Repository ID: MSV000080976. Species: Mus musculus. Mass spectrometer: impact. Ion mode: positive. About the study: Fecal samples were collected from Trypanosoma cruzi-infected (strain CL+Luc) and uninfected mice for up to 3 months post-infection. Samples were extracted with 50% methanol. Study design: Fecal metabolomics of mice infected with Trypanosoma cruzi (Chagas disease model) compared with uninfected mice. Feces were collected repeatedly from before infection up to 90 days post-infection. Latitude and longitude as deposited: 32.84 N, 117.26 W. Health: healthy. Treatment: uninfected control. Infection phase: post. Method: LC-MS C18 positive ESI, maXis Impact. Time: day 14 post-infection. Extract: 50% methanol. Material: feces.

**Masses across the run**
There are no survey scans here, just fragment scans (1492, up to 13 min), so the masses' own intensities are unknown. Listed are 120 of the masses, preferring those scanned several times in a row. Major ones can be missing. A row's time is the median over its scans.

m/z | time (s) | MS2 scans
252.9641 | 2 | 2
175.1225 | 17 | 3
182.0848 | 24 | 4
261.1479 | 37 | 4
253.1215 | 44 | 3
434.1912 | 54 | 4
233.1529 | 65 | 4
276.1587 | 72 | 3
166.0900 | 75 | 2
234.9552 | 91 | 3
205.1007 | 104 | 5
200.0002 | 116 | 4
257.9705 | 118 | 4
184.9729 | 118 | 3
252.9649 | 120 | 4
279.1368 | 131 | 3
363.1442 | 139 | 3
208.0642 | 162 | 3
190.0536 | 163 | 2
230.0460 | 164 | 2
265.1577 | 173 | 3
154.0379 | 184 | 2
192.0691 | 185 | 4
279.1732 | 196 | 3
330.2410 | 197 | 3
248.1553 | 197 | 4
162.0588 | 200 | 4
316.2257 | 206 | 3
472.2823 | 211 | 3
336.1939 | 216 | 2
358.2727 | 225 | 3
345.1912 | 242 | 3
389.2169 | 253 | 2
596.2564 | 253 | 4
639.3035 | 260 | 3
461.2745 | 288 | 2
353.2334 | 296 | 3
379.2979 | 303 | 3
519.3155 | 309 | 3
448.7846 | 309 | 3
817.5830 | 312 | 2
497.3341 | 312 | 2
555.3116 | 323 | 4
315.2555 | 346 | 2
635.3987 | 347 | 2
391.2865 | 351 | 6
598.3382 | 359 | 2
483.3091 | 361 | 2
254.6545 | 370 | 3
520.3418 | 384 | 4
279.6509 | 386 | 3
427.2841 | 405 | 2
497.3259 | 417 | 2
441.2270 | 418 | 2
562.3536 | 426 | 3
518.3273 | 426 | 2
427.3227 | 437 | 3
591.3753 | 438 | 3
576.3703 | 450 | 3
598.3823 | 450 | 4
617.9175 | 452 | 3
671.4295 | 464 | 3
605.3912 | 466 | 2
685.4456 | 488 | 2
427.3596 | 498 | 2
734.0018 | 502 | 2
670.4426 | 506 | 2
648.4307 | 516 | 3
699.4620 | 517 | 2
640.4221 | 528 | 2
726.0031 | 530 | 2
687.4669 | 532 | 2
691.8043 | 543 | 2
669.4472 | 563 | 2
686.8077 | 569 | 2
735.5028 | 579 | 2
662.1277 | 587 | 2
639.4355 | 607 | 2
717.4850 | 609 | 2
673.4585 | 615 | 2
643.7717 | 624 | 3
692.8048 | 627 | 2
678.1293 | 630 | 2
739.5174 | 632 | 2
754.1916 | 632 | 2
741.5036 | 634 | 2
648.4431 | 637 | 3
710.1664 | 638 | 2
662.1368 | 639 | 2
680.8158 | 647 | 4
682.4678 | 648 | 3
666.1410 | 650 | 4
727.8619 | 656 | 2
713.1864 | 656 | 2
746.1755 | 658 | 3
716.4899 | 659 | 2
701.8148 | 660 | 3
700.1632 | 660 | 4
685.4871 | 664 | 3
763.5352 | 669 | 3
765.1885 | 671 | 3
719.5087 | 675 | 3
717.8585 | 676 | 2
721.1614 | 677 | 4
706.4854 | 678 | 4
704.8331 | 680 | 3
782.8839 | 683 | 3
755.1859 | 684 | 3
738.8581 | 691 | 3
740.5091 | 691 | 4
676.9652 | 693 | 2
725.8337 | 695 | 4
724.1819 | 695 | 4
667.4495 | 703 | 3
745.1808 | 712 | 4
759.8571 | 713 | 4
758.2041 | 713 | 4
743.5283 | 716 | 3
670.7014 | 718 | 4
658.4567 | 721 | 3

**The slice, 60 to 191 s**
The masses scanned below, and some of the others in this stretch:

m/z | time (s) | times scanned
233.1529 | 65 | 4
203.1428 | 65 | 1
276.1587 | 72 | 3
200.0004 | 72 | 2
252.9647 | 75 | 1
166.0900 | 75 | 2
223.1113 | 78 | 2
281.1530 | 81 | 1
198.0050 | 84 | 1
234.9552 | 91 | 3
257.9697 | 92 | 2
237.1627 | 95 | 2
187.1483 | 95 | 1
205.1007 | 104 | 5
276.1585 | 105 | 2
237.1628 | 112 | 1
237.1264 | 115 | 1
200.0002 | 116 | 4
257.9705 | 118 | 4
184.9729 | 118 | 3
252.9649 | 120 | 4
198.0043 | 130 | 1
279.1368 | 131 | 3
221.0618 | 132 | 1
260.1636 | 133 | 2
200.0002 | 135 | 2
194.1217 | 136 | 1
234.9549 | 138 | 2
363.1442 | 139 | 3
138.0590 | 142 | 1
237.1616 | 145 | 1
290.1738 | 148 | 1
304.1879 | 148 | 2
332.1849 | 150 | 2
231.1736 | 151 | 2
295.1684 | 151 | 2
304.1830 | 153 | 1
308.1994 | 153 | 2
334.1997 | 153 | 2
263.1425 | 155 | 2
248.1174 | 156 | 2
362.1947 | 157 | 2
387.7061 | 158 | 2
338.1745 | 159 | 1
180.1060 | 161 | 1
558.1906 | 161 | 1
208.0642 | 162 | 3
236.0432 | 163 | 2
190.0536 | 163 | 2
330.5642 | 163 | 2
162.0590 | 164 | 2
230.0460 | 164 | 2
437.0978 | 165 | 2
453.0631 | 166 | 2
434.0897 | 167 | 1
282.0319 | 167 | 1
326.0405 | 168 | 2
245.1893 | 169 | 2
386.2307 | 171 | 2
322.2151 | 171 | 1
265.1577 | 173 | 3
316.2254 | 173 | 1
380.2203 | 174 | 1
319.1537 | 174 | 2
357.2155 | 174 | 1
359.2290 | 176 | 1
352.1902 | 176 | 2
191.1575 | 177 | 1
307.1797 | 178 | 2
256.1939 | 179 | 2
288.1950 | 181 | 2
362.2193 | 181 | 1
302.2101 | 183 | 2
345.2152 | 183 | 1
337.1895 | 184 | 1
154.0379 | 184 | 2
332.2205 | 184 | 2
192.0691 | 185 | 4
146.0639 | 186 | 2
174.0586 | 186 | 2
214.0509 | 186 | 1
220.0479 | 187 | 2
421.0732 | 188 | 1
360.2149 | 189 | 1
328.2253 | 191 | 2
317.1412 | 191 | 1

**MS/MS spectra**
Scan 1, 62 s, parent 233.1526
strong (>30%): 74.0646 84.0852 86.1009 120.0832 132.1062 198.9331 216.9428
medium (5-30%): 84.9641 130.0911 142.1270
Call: The ion is C10H21N2O4+. This scan alone may not settle the call. Much of the strong signal is not assigned to this ion.

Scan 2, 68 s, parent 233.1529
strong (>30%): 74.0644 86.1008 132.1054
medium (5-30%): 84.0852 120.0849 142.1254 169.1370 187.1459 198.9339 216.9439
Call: Precursor loses CH2O2 to 187.1459, CH2O2 + H2O to 169.1370. Ion C10H21N2O4+, likely [M+H]+ of C10H20N2O4; structure open. Much of the strong signal is not assigned to this ion.

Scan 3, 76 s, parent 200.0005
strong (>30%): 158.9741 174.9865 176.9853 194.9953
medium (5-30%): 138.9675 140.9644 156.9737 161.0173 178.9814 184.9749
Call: Likely inorganic or metal-containing ion. Estimated probability 0.80.

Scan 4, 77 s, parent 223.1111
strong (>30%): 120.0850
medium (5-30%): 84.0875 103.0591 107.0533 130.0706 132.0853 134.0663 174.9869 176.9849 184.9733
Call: Formula candidates: C8H19N2O3S+ 0.30. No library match.

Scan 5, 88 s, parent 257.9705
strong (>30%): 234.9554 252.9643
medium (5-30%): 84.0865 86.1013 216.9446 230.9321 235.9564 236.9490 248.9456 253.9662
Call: Likely inorganic or metal-containing ion. Estimated probability 0.80.

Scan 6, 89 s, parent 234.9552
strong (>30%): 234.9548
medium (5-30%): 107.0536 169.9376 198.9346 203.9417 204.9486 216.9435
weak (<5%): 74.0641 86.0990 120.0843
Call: Likely inorganic or metal-containing ion. Estimated probability 0.80.

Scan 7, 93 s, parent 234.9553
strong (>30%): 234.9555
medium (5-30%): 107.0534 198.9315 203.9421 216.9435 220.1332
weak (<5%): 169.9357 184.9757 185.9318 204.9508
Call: Likely inorganic or metal-containing ion. Estimated probability 0.80.

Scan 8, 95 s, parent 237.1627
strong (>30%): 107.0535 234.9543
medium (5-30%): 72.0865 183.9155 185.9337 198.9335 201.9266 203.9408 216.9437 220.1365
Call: Precursor loses NH3 to 220.1365. Tentative composition C13H21N2O2+. The call may need more than this one scan. Much of the strong signal is not assigned to this ion.

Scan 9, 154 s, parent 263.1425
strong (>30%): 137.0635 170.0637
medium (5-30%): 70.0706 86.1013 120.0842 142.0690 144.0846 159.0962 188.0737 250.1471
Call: Tentative composition C11H23N2O3S+. The call may need more than this one scan. Estimated probability 0.71.

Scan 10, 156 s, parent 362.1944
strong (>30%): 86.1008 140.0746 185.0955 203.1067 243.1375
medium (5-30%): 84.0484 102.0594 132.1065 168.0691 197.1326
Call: Ion C15H28N3O7+, likely [M+H]+ of C15H27N3O7; structure open.

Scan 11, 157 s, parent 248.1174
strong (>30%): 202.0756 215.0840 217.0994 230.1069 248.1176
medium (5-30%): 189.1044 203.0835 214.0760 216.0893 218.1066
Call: Precursor loses H2O to 230.1069, CH2O to 218.1066, C2H6O to 202.0756. Formula: undetermined. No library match.

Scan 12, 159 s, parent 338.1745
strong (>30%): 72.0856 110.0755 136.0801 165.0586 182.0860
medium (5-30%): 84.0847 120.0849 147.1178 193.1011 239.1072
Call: Fragments: 193.1011 C15H13+, 147.1178 C11H15+. Tentative composition C16H24N3O5+. Much of the strong signal is not assigned to this ion.

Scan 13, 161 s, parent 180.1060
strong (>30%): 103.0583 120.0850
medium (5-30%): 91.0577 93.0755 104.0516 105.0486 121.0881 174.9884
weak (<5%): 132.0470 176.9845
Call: Precursor loses C2H4O2 to 120.0850. Formula candidates: C7H18NO2S+ 0.23. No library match.

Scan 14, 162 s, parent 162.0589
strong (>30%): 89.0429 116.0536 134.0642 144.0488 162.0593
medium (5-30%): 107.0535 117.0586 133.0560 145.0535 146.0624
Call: Precursor loses H2O to 144.0488, CO to 134.0642, CH2O2 to 116.0536. Tentative composition C6H12NO2S+. This scan alone may not settle the call. Estimated probability 0.90.

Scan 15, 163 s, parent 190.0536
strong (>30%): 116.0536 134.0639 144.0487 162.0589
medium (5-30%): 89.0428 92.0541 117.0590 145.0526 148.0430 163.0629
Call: Likely metal adduct ion. Estimated probability 0.68.

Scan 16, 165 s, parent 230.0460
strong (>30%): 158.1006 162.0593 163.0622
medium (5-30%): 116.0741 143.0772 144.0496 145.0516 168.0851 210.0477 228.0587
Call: Ion C7H13NNaO4S+, likely [M+Na]+ of C7H13NO4S; structure open. Estimated probability 0.78. Class: Carboxylic acids and derivatives. This ion alone may not settle the call.

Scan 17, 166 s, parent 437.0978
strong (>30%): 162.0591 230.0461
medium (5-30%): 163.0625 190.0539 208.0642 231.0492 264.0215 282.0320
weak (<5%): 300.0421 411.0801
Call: Tentative composition C20H18N2NaO8+. Estimated probability 0.87.

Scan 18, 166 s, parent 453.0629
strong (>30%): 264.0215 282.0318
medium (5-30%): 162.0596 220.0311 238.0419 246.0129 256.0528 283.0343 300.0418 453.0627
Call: Formula candidates: C18H17N2O10S+ 0.15. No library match.

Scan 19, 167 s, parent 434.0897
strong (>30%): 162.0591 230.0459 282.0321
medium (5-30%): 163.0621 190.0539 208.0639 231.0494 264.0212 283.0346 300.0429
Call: Formula candidates: C15H20N3O10S+ 0.21. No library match.

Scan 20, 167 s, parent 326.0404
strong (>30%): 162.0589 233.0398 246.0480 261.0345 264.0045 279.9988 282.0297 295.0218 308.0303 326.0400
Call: Precursor loses H2O to 308.0303, C2H6O to 279.9988. [M+H]+ of C11H11N5O3S2, probably Urothion, CSc1c(C(O)CO)sc2nc3nc(N)[nH]c(=O)c3nc12. Estimated probability 0.80.
Chance of each structure for C11H11N5O3S2 [M+H]+:
0.80 Urothion, CSc1c(C(O)CO)sc2nc3nc(N)[nH]c(=O)c3nc12
0.20 something else

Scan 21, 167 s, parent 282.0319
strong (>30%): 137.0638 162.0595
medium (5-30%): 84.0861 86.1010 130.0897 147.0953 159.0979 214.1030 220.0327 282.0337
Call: Formula: undetermined. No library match.

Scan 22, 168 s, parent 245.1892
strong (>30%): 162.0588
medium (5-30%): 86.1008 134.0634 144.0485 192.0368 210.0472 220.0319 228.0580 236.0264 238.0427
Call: Tentative composition C12H25N2O3+. This scan alone may not settle the call. Much of the strong signal is not assigned to this ion.

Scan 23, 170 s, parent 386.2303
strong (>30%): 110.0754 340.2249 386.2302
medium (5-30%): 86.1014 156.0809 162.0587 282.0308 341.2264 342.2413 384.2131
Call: Precursor loses CO2 to 342.2413, CH2O2 to 340.2249. Tentative composition C18H32N3O6+. This scan alone may not settle the call.

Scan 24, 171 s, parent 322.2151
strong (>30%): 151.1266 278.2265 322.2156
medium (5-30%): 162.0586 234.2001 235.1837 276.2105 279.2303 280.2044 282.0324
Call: Precursor loses C2H2O to 280.2044, CO2 to 278.2265, CH2O2 to 276.2105. Formula candidates: C15H33NO4P+ 0.10. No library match.

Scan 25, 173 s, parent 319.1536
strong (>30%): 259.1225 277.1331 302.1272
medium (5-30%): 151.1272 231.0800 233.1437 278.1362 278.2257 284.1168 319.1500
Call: Precursor loses NH3 to 302.1272, H2O + NH3 to 284.1168. Tentative composition C14H19N6O3+. This scan alone may not settle the call. Estimated probability 0.73.

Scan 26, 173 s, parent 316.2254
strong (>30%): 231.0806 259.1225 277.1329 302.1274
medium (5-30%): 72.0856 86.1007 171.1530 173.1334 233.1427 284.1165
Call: Tentative composition C15H30N3O4+. This scan alone may not settle the call. Much of the strong signal is not assigned to this ion.

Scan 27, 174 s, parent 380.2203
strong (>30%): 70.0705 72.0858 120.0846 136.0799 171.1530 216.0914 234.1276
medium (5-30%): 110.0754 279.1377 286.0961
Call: Ion C19H30N3O5+, likely [M+H]+ of C19H29N3O5; structure open. Much of the strong signal is not assigned to this ion.

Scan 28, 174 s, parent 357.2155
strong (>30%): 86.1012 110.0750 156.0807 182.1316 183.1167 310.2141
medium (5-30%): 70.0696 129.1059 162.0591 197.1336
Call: Ion C16H29N4O5+, likely [M+H]+ of C16H28N4O5; structure open. This scan alone may not settle the call. Estimated probability 0.85.

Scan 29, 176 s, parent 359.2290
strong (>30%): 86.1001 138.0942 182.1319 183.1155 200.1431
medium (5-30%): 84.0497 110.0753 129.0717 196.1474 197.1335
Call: Fragments: 200.1431 C14H18N+, 183.1155 C9H15N2O2+, 129.0717 C10H9+. [M+H]+ of C16H30N4O5; a weak lead is Gln-Val-Leu, CC(C)CC(NC(=O)C(NC(=O)C(N)CCC(N)=O)C(C)C)C(=O)O or something close to it. Estimated probability 0.51.
Chance of each structure for C16H30N4O5 [M+H]+:
0.28 Gln-Val-Leu, CC(C)CC(NC(=O)C(NC(=O)C(N)CCC(N)=O)C(C)C)C(=O)O
0.08 Gln-Val-Ile, CCC(C)C(NC(=O)C(NC(=O)C(N)CCC(N)=O)C(C)C)C(=O)O
0.64 something else

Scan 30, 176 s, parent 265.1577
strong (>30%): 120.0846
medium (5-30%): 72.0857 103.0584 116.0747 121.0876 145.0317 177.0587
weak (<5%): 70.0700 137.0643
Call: Ion C14H21N2O3+, likely [M+H]+ of C14H20N2O3; structure open. Much of the strong signal is not assigned to this ion.

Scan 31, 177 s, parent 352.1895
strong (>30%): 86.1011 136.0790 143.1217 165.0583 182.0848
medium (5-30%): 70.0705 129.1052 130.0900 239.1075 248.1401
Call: The ion is C17H26N3O5+. This scan alone may not settle the call. Much of the strong signal is not assigned to this ion.

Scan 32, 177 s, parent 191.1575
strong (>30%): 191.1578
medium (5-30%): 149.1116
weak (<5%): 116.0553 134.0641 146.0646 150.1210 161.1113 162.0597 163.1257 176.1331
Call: Precursor loses C2H4 to 163.1257, C3H6 to 149.1116. Formula candidates: C9H23N2S+ 0.11. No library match.

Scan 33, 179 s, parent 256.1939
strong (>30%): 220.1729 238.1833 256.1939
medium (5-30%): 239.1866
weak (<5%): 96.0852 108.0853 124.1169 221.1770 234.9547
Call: Precursor loses H2O to 238.1833, 2 H2O to 220.1729. Ion C14H26NO3+, likely [M+H]+ of C14H25NO3; structure open. This scan alone may not settle the call. Estimated probability 0.87.

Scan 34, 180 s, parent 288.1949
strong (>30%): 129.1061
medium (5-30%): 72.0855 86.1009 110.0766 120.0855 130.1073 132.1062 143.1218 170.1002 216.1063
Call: Ion C13H26N3O4+, likely [M+H]+ of C13H25N3O4; structure open. Much of the strong signal is not assigned to this ion.

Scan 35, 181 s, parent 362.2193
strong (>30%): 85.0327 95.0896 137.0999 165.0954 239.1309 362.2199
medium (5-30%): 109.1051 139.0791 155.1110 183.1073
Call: Tentative composition C17H32NO7+. Much of the strong signal is not assigned to this ion.

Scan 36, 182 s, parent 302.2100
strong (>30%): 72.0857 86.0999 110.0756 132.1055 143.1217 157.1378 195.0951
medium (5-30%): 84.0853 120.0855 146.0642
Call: Tentative composition C14H28N3O4+. This scan alone may not settle the call. Much of the strong signal is not assigned to this ion.

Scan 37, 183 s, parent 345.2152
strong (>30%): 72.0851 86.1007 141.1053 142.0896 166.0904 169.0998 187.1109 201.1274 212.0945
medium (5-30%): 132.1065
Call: The ion is C15H29N4O5+. This scan alone may not settle the call. Much of the strong signal is not assigned to this ion.

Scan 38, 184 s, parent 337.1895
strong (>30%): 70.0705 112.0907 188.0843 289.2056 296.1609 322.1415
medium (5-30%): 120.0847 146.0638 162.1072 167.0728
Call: The ion is C16H25N4O4+. This scan alone may not settle the call. Much of the strong signal is not assigned to this ion.

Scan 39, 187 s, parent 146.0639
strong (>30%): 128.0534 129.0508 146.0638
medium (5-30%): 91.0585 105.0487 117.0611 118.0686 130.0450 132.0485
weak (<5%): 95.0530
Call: Precursor loses H2O to 128.0534. Ion C6H12NOS+, likely [M+H]+ of C6H11NOS; structure open. This scan alone may not settle the call. Estimated probability 0.81.

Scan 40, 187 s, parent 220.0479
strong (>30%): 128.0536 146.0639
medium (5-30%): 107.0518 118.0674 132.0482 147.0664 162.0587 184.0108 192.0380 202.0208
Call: Formula candidates: C8H14NO2S2+ 0.67. If right, neutral C8H13NO2S2, [M+H]+. Under C8H14NO2S2+: assigned ions: 146.0639 C6H12NOS+, 132.0482 C5H10NOS+, 128.0536 C6H10NS+. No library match.

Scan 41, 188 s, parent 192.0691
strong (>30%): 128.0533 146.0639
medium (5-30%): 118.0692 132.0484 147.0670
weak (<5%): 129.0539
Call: Precursor loses CH2O2 to 146.0639, C2H4O2 to 132.0484, CH2O2 + H2O to 128.0533. Assigned product ions: 146.0639 C6H12NOS+, 132.0484 C5H10NOS+, 128.0533 C6H10NS+, 118.0692 C5H12NS+. Tentatively N-acetyl-dl-methionine, CSCCC(NC(C)=O)C(=O)O (C7H13NO3S, [M+H]+). Estimated probability 0.52. Class: Carboxylic acids and derivatives.
Chance of each structure for C7H13NO3S [M+H]+:
0.52 N-acetyl-dl-methionine, CSCCC(NC(C)=O)C(=O)O
0.05 CC(=O)CNC(CCS)C(=O)O
0.43 something else

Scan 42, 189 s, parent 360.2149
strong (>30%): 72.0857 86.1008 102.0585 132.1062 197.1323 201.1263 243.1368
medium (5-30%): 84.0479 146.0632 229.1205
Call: The ion is C16H30N3O6+. This scan alone may not settle the call.

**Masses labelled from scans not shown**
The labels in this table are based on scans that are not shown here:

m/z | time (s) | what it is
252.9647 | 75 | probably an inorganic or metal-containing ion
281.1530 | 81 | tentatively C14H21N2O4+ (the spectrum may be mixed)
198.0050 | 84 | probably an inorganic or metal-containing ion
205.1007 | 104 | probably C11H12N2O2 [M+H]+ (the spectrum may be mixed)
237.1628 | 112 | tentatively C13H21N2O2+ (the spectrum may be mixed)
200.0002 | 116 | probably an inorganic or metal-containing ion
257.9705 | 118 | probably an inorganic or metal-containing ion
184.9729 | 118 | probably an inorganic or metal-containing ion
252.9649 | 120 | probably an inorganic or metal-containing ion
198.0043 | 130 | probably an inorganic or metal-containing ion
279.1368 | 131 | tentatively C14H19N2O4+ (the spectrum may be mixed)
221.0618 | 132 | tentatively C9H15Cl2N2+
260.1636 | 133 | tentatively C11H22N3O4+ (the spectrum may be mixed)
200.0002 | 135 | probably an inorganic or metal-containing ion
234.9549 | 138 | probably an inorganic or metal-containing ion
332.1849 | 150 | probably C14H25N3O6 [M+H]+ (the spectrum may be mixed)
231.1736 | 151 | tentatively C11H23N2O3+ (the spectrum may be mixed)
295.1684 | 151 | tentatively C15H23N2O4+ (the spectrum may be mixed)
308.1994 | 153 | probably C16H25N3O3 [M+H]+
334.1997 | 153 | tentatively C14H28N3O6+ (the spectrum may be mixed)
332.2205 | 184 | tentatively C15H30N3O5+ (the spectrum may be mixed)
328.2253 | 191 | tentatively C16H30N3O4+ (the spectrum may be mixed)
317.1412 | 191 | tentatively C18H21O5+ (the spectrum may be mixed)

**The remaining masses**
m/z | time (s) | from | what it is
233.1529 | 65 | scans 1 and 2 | probably C10H20N2O4 [M+H]+ (the spectrum may be mixed)
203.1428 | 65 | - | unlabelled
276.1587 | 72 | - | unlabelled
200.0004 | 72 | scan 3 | probably an inorganic or metal-containing ion
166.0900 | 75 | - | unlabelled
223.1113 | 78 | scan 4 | unlabelled
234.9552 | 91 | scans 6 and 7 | probably an inorganic or metal-containing ion
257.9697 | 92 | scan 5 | probably an inorganic or metal-containing ion
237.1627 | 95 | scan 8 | tentatively C13H21N2O2+ (the spectrum may be mixed)
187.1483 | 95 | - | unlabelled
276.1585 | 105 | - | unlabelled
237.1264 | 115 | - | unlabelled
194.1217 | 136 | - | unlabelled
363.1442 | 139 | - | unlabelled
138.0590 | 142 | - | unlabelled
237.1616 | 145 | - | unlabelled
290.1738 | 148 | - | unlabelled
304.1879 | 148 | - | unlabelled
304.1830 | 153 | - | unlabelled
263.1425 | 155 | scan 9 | tentatively C11H23N2O3S+
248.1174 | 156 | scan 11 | unlabelled
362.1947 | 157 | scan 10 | probably C15H27N3O7 [M+H]+
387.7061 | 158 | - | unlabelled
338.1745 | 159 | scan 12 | tentatively C16H24N3O5+ (the spectrum may be mixed)
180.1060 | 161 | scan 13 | unlabelled
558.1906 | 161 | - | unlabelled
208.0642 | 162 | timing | probably [M+H]+ of the molecule that gives 230.0460 (C7H13NO4S)
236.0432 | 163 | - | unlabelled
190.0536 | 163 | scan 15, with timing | probably [M+H-H2O]+ of the molecule that gives 230.0460 (C7H13NO4S)
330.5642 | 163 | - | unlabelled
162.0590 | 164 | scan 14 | tentatively C6H12NO2S+
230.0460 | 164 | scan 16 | probably C7H13NO4S [M+Na]+
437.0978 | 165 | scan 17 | tentatively C20H18N2NaO8+
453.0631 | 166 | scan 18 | unlabelled
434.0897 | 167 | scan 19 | unlabelled
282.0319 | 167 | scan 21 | unlabelled
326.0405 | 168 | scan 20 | likely Urothion, C11H11N5O3S2 [M+H]+
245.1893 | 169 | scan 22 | tentatively C12H25N2O3+ (the spectrum may be mixed)
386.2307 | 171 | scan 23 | tentatively C18H32N3O6+
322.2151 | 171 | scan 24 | unlabelled
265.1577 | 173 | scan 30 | probably C14H20N2O3 [M+H]+ (the spectrum may be mixed)
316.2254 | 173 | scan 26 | tentatively C15H30N3O4+ (the spectrum may be mixed)
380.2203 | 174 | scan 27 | probably C19H29N3O5 [M+H]+ (the spectrum may be mixed)
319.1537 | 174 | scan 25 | tentatively C14H19N6O3+
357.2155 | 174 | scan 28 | probably C16H28N4O5 [M+H]+
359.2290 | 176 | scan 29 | tentatively Gln-Val-Leu or an isomer, C16H30N4O5 [M+H]+
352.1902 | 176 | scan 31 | probably C17H26N3O5+ (the spectrum may be mixed)
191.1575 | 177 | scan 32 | unlabelled
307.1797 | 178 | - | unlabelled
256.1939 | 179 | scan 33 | probably C14H25NO3 [M+H]+
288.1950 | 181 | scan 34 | probably C13H25N3O4 [M+H]+ (the spectrum may be mixed)
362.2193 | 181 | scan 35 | tentatively C17H32NO7+ (the spectrum may be mixed)
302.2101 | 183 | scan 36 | tentatively C14H28N3O4+ (the spectrum may be mixed)
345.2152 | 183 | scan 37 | probably C15H29N4O5+ (the spectrum may be mixed)
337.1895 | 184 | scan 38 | probably C16H25N4O4+ (the spectrum may be mixed)
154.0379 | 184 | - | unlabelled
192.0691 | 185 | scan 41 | tentatively N-acetyl-dl-methionine, C7H13NO3S [M+H]+
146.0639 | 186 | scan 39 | probably C6H11NOS [M+H]+
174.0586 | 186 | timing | probably [M+H-H2O]+ of the molecule that gives 192.0691 (tentatively N-acetyl-dl-methionine)
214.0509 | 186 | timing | probably [M+Na]+ of the molecule that gives 192.0691 (tentatively N-acetyl-dl-methionine)
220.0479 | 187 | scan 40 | unlabelled
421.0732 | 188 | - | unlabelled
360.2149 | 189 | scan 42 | probably C16H30N3O6+

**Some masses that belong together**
- At 164 s, 3 masses probably come from one molecule, C7H13NO4S: 230.0460 [M+Na]+, 208.0642 [M+H]+ and 190.0536 [M+H-H2O]+.
- At 185 s, 3 masses probably come from one molecule, tentatively N-acetyl-dl-methionine (C7H13NO3S): 192.0691 [M+H]+, 214.0509 [M+Na]+ and 174.0586 [M+H-H2O]+.